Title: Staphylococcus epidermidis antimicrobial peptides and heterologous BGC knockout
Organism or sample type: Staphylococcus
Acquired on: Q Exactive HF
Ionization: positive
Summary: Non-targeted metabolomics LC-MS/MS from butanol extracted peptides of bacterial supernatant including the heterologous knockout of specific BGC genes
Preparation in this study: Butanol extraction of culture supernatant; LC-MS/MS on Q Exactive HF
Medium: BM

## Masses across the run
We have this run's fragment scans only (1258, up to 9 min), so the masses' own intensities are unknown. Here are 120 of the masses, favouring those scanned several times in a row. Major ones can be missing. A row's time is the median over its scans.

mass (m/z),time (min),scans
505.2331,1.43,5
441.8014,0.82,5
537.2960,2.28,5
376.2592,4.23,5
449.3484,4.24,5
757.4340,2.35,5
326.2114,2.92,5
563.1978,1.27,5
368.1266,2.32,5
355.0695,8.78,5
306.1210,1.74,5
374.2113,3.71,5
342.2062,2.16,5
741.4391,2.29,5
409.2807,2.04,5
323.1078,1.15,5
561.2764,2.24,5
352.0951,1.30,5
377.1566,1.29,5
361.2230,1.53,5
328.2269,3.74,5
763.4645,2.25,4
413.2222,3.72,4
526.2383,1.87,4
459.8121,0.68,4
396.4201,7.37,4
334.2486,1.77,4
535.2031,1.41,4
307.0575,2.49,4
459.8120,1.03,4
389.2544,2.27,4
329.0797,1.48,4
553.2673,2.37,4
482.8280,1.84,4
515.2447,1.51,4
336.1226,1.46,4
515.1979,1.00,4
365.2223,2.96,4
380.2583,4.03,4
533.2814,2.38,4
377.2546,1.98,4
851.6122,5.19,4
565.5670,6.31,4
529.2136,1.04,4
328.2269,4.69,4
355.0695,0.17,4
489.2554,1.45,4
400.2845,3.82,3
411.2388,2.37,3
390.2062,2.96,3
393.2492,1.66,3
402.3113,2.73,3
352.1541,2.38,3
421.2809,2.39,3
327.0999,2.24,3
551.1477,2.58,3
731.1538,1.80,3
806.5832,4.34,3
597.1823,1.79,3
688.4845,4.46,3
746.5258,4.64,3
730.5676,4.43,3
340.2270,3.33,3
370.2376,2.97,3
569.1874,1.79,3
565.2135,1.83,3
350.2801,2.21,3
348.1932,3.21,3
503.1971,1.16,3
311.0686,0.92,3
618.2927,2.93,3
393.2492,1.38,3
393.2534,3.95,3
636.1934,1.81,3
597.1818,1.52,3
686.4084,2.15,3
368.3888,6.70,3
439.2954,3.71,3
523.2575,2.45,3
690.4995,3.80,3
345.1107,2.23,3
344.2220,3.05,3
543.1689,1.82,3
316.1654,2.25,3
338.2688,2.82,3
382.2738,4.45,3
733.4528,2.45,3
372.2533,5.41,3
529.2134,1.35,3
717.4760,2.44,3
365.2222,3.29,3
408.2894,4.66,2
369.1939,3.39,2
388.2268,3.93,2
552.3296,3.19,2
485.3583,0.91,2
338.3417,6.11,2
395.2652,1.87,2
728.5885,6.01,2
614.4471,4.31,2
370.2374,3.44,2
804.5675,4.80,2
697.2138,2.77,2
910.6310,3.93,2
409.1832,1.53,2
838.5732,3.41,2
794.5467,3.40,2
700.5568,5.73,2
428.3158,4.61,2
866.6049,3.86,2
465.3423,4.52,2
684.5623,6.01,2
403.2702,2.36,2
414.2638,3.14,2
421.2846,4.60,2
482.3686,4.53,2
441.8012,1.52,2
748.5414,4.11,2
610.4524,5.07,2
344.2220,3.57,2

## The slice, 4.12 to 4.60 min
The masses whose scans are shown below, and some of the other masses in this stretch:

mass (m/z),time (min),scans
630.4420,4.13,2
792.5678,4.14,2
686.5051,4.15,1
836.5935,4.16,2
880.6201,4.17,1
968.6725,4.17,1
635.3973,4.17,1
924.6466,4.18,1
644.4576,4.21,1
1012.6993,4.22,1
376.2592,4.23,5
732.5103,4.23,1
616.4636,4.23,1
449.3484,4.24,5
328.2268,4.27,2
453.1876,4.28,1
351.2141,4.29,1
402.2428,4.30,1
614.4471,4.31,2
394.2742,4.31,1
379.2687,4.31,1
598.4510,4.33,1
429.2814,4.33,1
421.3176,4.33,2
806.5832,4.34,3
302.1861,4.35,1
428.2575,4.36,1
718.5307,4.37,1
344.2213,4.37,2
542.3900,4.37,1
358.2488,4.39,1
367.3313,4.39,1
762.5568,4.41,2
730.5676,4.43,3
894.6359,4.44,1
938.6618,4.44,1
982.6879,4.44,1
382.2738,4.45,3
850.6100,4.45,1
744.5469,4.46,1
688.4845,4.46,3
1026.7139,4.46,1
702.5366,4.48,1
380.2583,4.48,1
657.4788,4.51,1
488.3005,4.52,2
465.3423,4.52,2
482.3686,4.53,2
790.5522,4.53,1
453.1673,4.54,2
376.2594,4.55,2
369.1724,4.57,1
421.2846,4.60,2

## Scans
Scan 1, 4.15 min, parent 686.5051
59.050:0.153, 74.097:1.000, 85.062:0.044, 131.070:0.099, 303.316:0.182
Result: Ion formula probably C34H72NO12+. This ion alone may not settle the call.
Peaks:
131.070: C6H11O3+
74.097: C4H12N+
59.050: C3H7O+

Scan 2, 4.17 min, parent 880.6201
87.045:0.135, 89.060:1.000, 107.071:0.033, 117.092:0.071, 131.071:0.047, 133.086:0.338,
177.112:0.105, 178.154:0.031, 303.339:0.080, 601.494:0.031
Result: Ion C42H90NO17+, likely [M+NH4]+ of C42H86O17; structure open.
Peaks:
177.112: C8H17O4+
133.086: C6H13O3+
131.071: C6H11O3+
117.092: C6H13O2+
89.060: C4H9O2+
87.045: C4H7O2+

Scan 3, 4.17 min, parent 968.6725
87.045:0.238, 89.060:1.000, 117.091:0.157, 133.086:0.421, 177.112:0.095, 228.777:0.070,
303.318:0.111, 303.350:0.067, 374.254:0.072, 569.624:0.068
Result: Ion C46H98NO19+, likely [M+NH4]+ of C46H94O19; structure open.
Peaks:
374.254: C19H36NO6+
177.112: C8H17O4+
133.086: C6H13O3+
117.091: C6H13O2+
89.060: C4H9O2+
87.045: C4H7O2+

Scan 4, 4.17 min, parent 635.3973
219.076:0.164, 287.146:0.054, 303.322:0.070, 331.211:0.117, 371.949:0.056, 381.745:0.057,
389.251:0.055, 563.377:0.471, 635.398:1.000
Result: Ion C30H60NaO12+, likely [M+Na]+ of C30H60O12; structure open. This ion alone may not settle the call.
Peaks:
635.398: C30H60NaO12+ (precursor)
563.377: C27H56NaO10+ (C3H4O2 lost)
389.251: C18H38NaO7+
331.211: C15H32NaO6+

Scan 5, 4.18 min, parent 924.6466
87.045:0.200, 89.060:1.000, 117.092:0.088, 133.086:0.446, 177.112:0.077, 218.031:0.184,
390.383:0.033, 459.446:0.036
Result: [M+NH4]+ of C44H90O18; a weak lead is CCCCCCCCCCOCCOCCOCCOCCOCCOCCOCCOCCOCCOCCOCCOCCOCCOCCOCCOCCOCCO or something close to it.
Peaks:
177.112: C8H17O4+
133.086: C6H13O3+
117.092: C6H13O2+
89.060: C4H9O2+
87.045: C4H7O2+
Candidates for C44H90O18 [M+NH4]+, with the chance of each:
CCCCCCCCCCOCCOCCOCCOCCOCCOCCOCCOCCOCCOCCOCCOCCOCCOCCOCCOCCOCCO (23%)
other (77%)

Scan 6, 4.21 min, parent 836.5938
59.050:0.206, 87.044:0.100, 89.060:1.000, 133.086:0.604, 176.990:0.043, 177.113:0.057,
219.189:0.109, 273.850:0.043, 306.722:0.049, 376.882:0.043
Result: Ion formula probably C40H86NO16+.
Peaks:
177.113: C8H17O4+
133.086: C6H13O3+
89.060: C4H9O2+
87.044: C4H7O2+
59.050: C3H7O+
Candidates for C40H82O16 [M+NH4]+, with the chance of each:
CCCCCCCCCCOCCOCCOCCOCCOCCOCCOCCOCCOCCOCCOCCOCCOCCOCCOCCO (39%)
other (61%)

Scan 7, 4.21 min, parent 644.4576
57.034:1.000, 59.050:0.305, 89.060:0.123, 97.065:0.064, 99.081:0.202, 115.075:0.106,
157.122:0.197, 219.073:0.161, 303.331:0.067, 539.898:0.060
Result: Ion C31H66NO12+, likely [M+NH4]+ of C31H62O12; structure open. Class: Organooxygen compounds.
Peaks:
157.122: C9H17O2+
115.075: C6H11O2+
99.081: C6H11O+
97.065: C6H9O+
89.060: C4H9O2+
59.050: C3H7O+
57.034: C3H5O+
Candidates for C31H62O12 [M+NH4]+, with the chance of each:
C=CCOCC(C)OCC(C)OCC(C)OCC(C)OCC(C)OCC(C)OCCOCCOCCOCCOCCO (in silico) (10%)
other (90%)

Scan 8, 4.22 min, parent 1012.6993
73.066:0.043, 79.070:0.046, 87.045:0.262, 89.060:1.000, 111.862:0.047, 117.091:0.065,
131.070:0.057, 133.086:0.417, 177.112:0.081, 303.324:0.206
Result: [M+NH4]+ of C48H98O20; a weak lead is CCCCCCCCCCOCCOCCOCCOCCOCCOCCOCCOCCOCCOCCOCCOCCOCCOCCOCCOCCOCCOCCOCCO or something close to it.
Peaks:
177.112: C8H17O4+
133.086: C6H13O3+
131.070: C6H11O3+
117.091: C6H13O2+
89.060: C4H9O2+
87.045: C4H7O2+
73.066: C4H9O+
Candidates for C48H98O20 [M+NH4]+, with the chance of each:
CCCCCCCCCCOCCOCCOCCOCCOCCOCCOCCOCCOCCOCCOCCOCCOCCOCCOCCOCCOCCOCCOCCO (28%)
other (72%)

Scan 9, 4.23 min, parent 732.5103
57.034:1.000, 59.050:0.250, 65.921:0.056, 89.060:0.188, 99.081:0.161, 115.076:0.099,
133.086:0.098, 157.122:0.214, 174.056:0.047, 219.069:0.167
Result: Ion C35H74NO14+, likely [M+NH4]+ of C35H70O14; structure open.
Peaks:
174.056: C10H8NO2+
157.122: C9H17O2+
133.086: C6H13O3+
115.076: C6H11O2+
99.081: C6H11O+
89.060: C4H9O2+
59.050: C3H7O+
57.034: C3H5O+

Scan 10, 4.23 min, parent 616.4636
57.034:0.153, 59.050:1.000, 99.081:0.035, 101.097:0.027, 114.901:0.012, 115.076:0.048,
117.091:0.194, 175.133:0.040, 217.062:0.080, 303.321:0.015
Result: Likely PPG (10), CC(O)COC(C)COC(C)COC(C)COC(C)COC(C)COC(C)COC(C)COC(C)COC(C)CO (C30H62O11, [M+NH4]+). Class: Organooxygen compounds.
Peaks:
117.091: C6H13O2+
115.076: C6H11O2+
59.050: C3H7O+
57.034: C3H5O+
Candidates for C30H62O11 [M+NH4]+, with the chance of each:
PPG (10), CC(O)COC(C)COC(C)COC(C)COC(C)COC(C)COC(C)COC(C)COC(C)COC(C)CO (81%)
CC(O)COC(C)COC(C)COC(C)COC(C)COCC(C)OCC(C)OCC(C)OCC(C)OCC(C)O (6%)
other (13%)

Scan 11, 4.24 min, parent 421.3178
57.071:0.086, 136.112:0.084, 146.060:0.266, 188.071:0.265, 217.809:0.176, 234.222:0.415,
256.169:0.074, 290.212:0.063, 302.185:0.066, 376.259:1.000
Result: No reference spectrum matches. No formula scored well. Fragments with one fitting formula: 136.112 C9H14N+.

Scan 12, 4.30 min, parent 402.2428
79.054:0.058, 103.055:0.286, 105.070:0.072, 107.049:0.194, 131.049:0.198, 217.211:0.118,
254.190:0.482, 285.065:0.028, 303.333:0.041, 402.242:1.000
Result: Ion formula probably C27H32NO2+.
Peaks:
402.242: C27H32NO2+ (precursor)
254.190: C18H24N+
131.049: C9H7O+
107.049: C7H7O+
105.070: C8H9+
103.055: C8H7+
79.054: C6H7+

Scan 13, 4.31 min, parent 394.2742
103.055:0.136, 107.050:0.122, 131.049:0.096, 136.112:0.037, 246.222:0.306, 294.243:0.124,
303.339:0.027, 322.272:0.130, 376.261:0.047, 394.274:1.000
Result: Composition C26H36NO2+; not identified further.
Peaks:
394.274: C26H36NO2+ (precursor)
294.243: C18H32NO2+
246.222: C17H28N+
136.112: C9H14N+
131.049: C9H7O+
107.050: C7H7O+
103.055: C8H7+

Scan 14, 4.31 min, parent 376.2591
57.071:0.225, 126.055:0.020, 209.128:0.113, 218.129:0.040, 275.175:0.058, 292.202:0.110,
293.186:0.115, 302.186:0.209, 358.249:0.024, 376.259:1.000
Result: Likely CC(C)(C)C(=O)Nc1cc(NC(=O)C(C)(C)C)cc(NC(=O)C(C)(C)C)c1 (C21H33N3O3, [M+H]+).
Peaks:
376.259: C21H34N3O3+ (precursor)
358.249: C21H32N3O2+ (H2O lost)
302.186: C17H24N3O2+ (C4H10O lost)
292.202: C16H26N3O2+ (*Nc1cc(NC(=O)C(C)(C)C)cc(NC(=O)C(C)(C)C)c1)
275.175: C16H23N2O2+ (*c1cc(NC(=O)C(C)(C)C)cc(NC(=O)C(C)(C)C)c1)
218.129: C12H16N3O+
209.128: C11H17N2O2+
126.055: C6H8NO2+
57.071: C4H9+ (*C(C)(C)C)
Candidates for C21H33N3O3 [M+H]+, with the chance of each:
CC(C)(C)C(=O)Nc1cc(NC(=O)C(C)(C)C)cc(NC(=O)C(C)(C)C)c1 (75%)
other (25%)

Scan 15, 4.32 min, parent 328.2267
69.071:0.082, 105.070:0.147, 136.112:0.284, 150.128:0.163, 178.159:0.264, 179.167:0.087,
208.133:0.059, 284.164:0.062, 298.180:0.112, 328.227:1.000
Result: Ion C21H30NO2+, likely [M+H]+ of C21H29NO2; structure open.
Peaks:
328.227: C21H30NO2+ (precursor)
284.164: C18H22NO2+ (C3H8 lost)
208.133: C12H18NO2+
178.159: C12H20N+
150.128: C10H16N+
136.112: C9H14N+
105.070: C8H9+
69.071: C5H9+

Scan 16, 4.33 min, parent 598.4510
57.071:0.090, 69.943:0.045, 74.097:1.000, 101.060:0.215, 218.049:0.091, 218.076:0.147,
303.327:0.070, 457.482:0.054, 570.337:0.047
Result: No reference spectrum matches. No formula scored well. Fragments with one fitting formula: 101.060 C5H9O2+, 74.097 C4H12N+.

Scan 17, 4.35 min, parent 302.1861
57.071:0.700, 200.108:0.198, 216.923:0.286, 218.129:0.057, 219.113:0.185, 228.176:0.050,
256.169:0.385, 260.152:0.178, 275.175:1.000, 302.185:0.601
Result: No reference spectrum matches. No formula scored well. Precursor loses HCN to 275.175. Fragments with one fitting formula: 57.071 C4H9+.

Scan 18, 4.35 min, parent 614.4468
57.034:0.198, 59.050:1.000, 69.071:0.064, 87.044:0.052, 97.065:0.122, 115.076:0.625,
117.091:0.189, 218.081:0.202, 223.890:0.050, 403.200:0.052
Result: Ion C30H64NO11+, likely [M+NH4]+ of C30H60O11; structure open. Class: Organooxygen compounds.
Peaks:
117.091: C6H13O2+
115.076: C6H11O2+
97.065: C6H9O+
87.044: C4H7O2+
69.071: C5H9+
59.050: C3H7O+
57.034: C3H5O+
Candidates for C30H60O11 [M+NH4]+, with the chance of each:
CC(O)COC(C)COC(C)COC(C)COC(C)COC(C)COC(C)COC(C)COC(C)COCC1CO1 (in silico) (16%)
CC(CO)OCC(C)OCC(C)OCC(C)OCC(C)OCC(C)OCC(C)OCC(C)OCC(C)OCC1CO1 (in silico) (6%)
other (78%)

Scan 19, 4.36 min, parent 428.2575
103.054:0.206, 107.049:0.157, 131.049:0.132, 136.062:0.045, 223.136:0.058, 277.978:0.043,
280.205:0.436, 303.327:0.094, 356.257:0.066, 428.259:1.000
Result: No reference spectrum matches. Candidate ion formulas, none certain: C21H38N3O4S+, score 0.43. Fragments with one fitting formula: 136.062 C5H6N5+, 131.049 C9H7O+, 107.049 C7H7O+, 103.054 C8H7+.

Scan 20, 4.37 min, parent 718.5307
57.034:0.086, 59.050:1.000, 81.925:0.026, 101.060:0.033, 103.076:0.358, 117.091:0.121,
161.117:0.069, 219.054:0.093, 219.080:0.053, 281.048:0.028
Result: Ion C35H76NO13+, likely [M+NH4]+ of C35H72O13; structure open.
Peaks:
161.117: C8H17O3+
117.091: C6H13O2+
103.076: C5H11O2+
59.050: C3H7O+
57.034: C3H5O+

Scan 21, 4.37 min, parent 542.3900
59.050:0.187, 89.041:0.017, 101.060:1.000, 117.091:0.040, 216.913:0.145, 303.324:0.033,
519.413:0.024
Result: Ion C26H56NO10+, likely [M+NH4]+ of C26H52O10; structure open. Class: Carboxylic acids and derivatives.
Peaks:
117.091: C6H13O2+
101.060: C5H9O2+
59.050: C3H7O+
Candidates for C26H52O10 [M+NH4]+, with the chance of each:
CC(=O)OCC(C)OCC(C)OCC(C)OCC(C)OCC(C)OCC(C)OCC(C)OCC(C)O (in silico) (15%)
CC(=O)OCCCOCCCOCCCOCCCOCCCOCCCOCCCOCCCO (9%)
CC(=O)OC(C)COC(C)COC(C)COC(C)COC(C)COC(C)COC(C)COC(C)CO (in silico) (3%)
other (73%)

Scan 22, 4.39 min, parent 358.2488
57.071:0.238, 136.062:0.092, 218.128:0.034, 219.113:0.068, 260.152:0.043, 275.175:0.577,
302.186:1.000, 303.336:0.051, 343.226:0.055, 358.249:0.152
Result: Ion C21H32N3O2+, likely [M+H]+ of C21H31N3O2; structure open.
Peaks:
358.249: C21H32N3O2+ (precursor)
302.186: C17H24N3O2+ (C4H8 lost)
275.175: C16H23N2O2+ (C5H9N lost)
219.113: C12H15N2O2+
57.071: C4H9+

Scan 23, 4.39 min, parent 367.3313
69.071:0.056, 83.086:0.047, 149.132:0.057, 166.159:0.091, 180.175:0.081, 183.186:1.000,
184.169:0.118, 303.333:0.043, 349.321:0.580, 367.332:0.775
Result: Likely 1,13-diazacyclotetracosane-2,14-dione, O=C1CCCCCCCCCCNC(=O)CCCCCCCCCCN1 (C22H42N2O2, [M+H]+).
Peaks:
367.332: C22H43N2O2+ (precursor)
184.169: C11H22NO+
183.186: C11H23N2+
180.175: C12H22N+
166.159: C11H20N+
149.132: C11H17+
83.086: C6H11+
69.071: C5H9+
Candidates for C22H42N2O2 [M+H]+, with the chance of each:
1,13-diazacyclotetracosane-2,14-dione, O=C1CCCCCCCCCCNC(=O)CCCCCCCCCCN1 (76%)
other (24%)

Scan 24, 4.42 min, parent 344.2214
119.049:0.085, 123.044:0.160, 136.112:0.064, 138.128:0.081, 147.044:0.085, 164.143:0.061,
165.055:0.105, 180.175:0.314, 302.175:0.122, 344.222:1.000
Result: Ion C21H30NO3+, likely [M+H]+ of C21H29NO3; structure open.
Peaks:
344.222: C21H30NO3+ (precursor)
180.175: C12H22N+
165.055: C9H9O3+
164.143: C11H18N+
147.044: C9H7O2+
138.128: C9H16N+
136.112: C9H14N+
123.044: C7H7O2+
119.049: C8H7O+

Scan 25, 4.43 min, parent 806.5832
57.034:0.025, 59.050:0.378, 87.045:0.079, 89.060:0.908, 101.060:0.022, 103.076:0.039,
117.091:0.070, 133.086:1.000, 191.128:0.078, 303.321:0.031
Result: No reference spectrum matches. No formula scored well. Fragments with one fitting formula: 133.086 C6H13O3+, 117.091 C6H13O2+, 89.060 C4H9O2+, 87.045 C4H7O2+. Possible markers: 133.086 (polyethylene glycol unit), 89.060 (polyethylene glycol unit).

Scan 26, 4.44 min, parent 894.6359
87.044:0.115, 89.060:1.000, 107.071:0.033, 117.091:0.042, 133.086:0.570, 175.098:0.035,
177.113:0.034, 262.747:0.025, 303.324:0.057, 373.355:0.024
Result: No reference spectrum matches. No formula scored well. Fragments with one fitting formula: 133.086 C6H13O3+, 89.060 C4H9O2+, 87.044 C4H7O2+. Possible markers: 133.086 (polyethylene glycol unit), 89.060 (polyethylene glycol unit).

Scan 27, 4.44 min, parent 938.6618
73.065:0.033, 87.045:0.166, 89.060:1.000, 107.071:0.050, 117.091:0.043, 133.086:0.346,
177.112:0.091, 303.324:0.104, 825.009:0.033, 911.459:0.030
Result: [M+NH4]+ of C45H92O18; a weak lead is CCCCCCCCCCCOCCOCCOCCOCCOCCOCCOCCOCCOCCOCCOCCOCCOCCOCCOCCOCCOCCO or something close to it.
Peaks:
177.112: C8H17O4+
133.086: C6H13O3+
117.091: C6H13O2+
107.071: C4H11O3+
89.060: C4H9O2+
87.045: C4H7O2+

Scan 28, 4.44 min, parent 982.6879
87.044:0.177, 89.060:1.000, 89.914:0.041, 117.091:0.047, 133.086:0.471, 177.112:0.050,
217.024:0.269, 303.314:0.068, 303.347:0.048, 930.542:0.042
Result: Ion C47H100NO19+, likely [M+NH4]+ of C47H96O19; structure open.
Peaks:
177.112: C8H17O4+
133.086: C6H13O3+
117.091: C6H13O2+
89.060: C4H9O2+
87.044: C4H7O2+
Candidates for C47H96O19 [M+NH4]+, with the chance of each:
CCCCCCCCCCCOCCOCCOCCOCCOCCOCCOCCOCCOCCOCCOCCOCCOCCOCCOCCOCCOCCOCCO (44%)
other (56%)

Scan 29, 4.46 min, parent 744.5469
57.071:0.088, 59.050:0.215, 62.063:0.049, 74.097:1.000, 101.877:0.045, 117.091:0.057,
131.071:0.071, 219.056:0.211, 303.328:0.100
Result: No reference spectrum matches. No formula scored well. Fragments with one fitting formula: 131.071 C6H11O3+, 117.091 C6H13O2+, 74.097 C4H12N+, 59.050 C3H7O+, 57.071 C4H9+.

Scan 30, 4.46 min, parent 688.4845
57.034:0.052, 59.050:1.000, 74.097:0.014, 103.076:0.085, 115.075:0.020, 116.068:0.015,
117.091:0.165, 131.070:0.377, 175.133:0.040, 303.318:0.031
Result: Ion C33H70NO13+, likely [M+NH4]+ of C33H66O13; structure open.
Peaks:
131.070: C6H11O3+
117.091: C6H13O2+
103.076: C5H11O2+
59.050: C3H7O+
57.034: C3H5O+
Candidates for C33H66O13 [M+NH4]+, with the chance of each:
CC(O)COC(C)COC(C)COC(C)COC(C)COC(C)COC(C)COC(C)COC(C)COC(C)COC(C)C(=O)O (in silico) (10%)
CC(O)COC(C)COC(C)COC(C)COC(C)COC(C)COC(C)COC(C)COC(C)COC(C)COCCC(=O)O (8%)
other (82%)

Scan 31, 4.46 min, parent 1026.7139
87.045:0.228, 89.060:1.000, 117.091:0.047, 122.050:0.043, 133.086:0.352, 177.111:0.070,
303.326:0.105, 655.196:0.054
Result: Ion formula probably C49H104NO20+.
Peaks:
133.086: C6H13O3+
117.091: C6H13O2+
89.060: C4H9O2+
87.045: C4H7O2+
Candidates for C49H100O20 [M+NH4]+, with the chance of each:
CCCCCCCCCCCOCCOCCOCCOCCOCCOCCOCCOCCOCCOCCOCCOCCOCCOCCOCCOCCOCCOCCOCCO (45%)
other (55%)

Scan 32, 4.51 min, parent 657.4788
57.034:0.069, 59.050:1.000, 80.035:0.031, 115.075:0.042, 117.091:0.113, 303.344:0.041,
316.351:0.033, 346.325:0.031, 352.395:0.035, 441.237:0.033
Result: PPG (11), CC(O)COC(C)COC(C)COC(C)COC(C)COC(C)COC(C)COC(C)COC(C)COC(C)COC(C)CO; C33H68O12, [M+H]+. No standard was run. Class: Organooxygen compounds.
Peaks:
117.091: C6H13O2+
115.075: C6H11O2+
59.050: C3H7O+
57.034: C3H5O+
Candidates for C33H68O12 [M+H]+, with the chance of each:
PPG (11), CC(O)COC(C)COC(C)COC(C)COC(C)COC(C)COC(C)COC(C)COC(C)COC(C)COC(C)CO (91%)
other (9%)

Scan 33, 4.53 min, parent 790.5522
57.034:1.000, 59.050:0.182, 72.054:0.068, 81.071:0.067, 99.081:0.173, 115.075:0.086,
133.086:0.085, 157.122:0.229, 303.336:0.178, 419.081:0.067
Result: Ion C38H80NO15+, likely [M+NH4]+ of C38H76O15; structure open.
Peaks:
157.122: C9H17O2+
133.086: C6H13O3+
115.075: C6H11O2+
99.081: C6H11O+
81.071: C6H9+
59.050: C3H7O+
57.034: C3H5O+

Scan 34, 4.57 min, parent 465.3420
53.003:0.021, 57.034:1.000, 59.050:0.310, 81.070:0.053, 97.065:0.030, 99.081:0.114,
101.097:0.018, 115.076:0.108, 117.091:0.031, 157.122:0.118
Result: Composition C24H49O8+; not identified further.
Peaks:
157.122: C9H17O2+
115.076: C6H11O2+
99.081: C6H11O+
81.070: C6H9+
59.050: C3H7O+
57.034: C3H5O+

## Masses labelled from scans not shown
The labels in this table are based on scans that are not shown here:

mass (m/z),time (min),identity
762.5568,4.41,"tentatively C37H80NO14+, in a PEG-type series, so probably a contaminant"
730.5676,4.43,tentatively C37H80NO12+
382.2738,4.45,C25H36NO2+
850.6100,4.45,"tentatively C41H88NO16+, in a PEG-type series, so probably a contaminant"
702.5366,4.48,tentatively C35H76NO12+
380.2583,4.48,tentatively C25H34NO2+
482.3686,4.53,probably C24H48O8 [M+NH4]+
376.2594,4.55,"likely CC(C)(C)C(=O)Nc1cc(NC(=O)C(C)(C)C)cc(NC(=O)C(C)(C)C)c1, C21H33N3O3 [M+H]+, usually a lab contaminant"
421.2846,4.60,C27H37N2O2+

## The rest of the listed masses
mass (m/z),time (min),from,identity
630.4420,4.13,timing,probably [M+NH4]+ of the molecule that gives 635.3973 (C30H60O12)
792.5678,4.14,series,"likely an ethoxylated polymer, one of a series 44.026 Da apart in neutral mass"
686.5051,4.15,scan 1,tentatively C34H72NO12+
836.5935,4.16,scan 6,"tentatively C40H86NO16+, in a PEG-type series, so probably a contaminant"
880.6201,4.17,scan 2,"probably C42H86O17 [M+NH4]+, in a PEG-type series, so probably a contaminant"
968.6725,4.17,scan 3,"probably C46H94O19 [M+NH4]+, in a PEG-type series, so probably a contaminant"
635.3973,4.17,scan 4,probably C30H60O12 [M+Na]+
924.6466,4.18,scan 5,"tentatively CCCCCCCCCCOCCOCCOCCOCCOCCOCCOCCOCCOCCOCCOCCOCCOCCOCCOCCOCCOCCO or an isomer, C44H90O18 [M+NH4]+, usually a lab contaminant"
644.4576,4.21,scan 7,probably C31H62O12 [M+NH4]+
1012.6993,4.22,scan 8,"tentatively CCCCCCCCCCOCCOCCOCCOCCOCCOCCOCCOCCOCCOCCOCCOCCOCCOCCOCCOCCOCCOCCOCCO or an isomer, C48H98O20 [M+NH4]+, usually a lab contaminant"
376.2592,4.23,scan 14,"likely CC(C)(C)C(=O)Nc1cc(NC(=O)C(C)(C)C)cc(NC(=O)C(C)(C)C)c1, C21H33N3O3 [M+H]+, usually a lab contaminant"
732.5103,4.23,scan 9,probably C35H70O14 [M+NH4]+
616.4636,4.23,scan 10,"likely PPG (10), C30H62O11 [M+NH4]+, usually a lab contaminant"
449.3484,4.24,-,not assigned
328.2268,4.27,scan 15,probably C21H29NO2 [M+H]+
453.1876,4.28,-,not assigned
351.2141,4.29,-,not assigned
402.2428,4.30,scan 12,tentatively C27H32NO2+
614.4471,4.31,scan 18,probably C30H60O11 [M+NH4]+
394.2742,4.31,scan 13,C26H36NO2+
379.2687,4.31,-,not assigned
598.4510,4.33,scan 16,not assigned
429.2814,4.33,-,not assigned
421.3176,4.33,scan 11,not assigned
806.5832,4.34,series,"likely an ethoxylated polymer, one of a series 44.026 Da apart in neutral mass"
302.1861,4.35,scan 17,not assigned
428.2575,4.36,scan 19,not assigned
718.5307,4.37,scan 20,"probably C35H72O13 [M+NH4]+, in a PEG-type series, so probably a contaminant"
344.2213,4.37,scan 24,probably C21H29NO3 [M+H]+
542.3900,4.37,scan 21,probably C26H52O10 [M+NH4]+
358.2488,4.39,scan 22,probably C21H31N3O2 [M+H]+
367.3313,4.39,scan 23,"likely 1,13-diazacyclotetracosane-2,14-dione, C22H42N2O2 [M+H]+, usually a lab contaminant"
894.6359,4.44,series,"likely an ethoxylated polymer, one of a series 44.026 Da apart in neutral mass"
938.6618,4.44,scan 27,"tentatively CCCCCCCCCCCOCCOCCOCCOCCOCCOCCOCCOCCOCCOCCOCCOCCOCCOCCOCCOCCOCCO or an isomer, C45H92O18 [M+NH4]+, usually a lab contaminant"
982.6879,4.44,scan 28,"probably C47H96O19 [M+NH4]+, in a PEG-type series, so probably a contaminant"
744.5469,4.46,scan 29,not assigned
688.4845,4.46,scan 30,probably C33H66O13 [M+NH4]+
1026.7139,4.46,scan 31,"tentatively C49H104NO20+, in a PEG-type series, so probably a contaminant"
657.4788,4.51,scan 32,"PPG (11), C33H68O12 [M+H]+, usually a lab contaminant"
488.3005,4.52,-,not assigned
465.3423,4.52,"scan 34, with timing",probably [M+H]+ of the molecule that gives 482.3686 (C24H48O8)
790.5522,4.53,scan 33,probably C38H76O15 [M+NH4]+
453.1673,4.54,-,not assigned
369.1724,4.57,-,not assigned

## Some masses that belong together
- At 4.17 min, 2 masses probably come from one molecule, C30H60O12: 635.3973 [M+Na]+ and 630.4420 [M+NH4]+.
- At 4.53 min, 2 masses probably come from one molecule, C24H48O8: 482.3686 [M+NH4]+ and 465.3423 [M+H]+.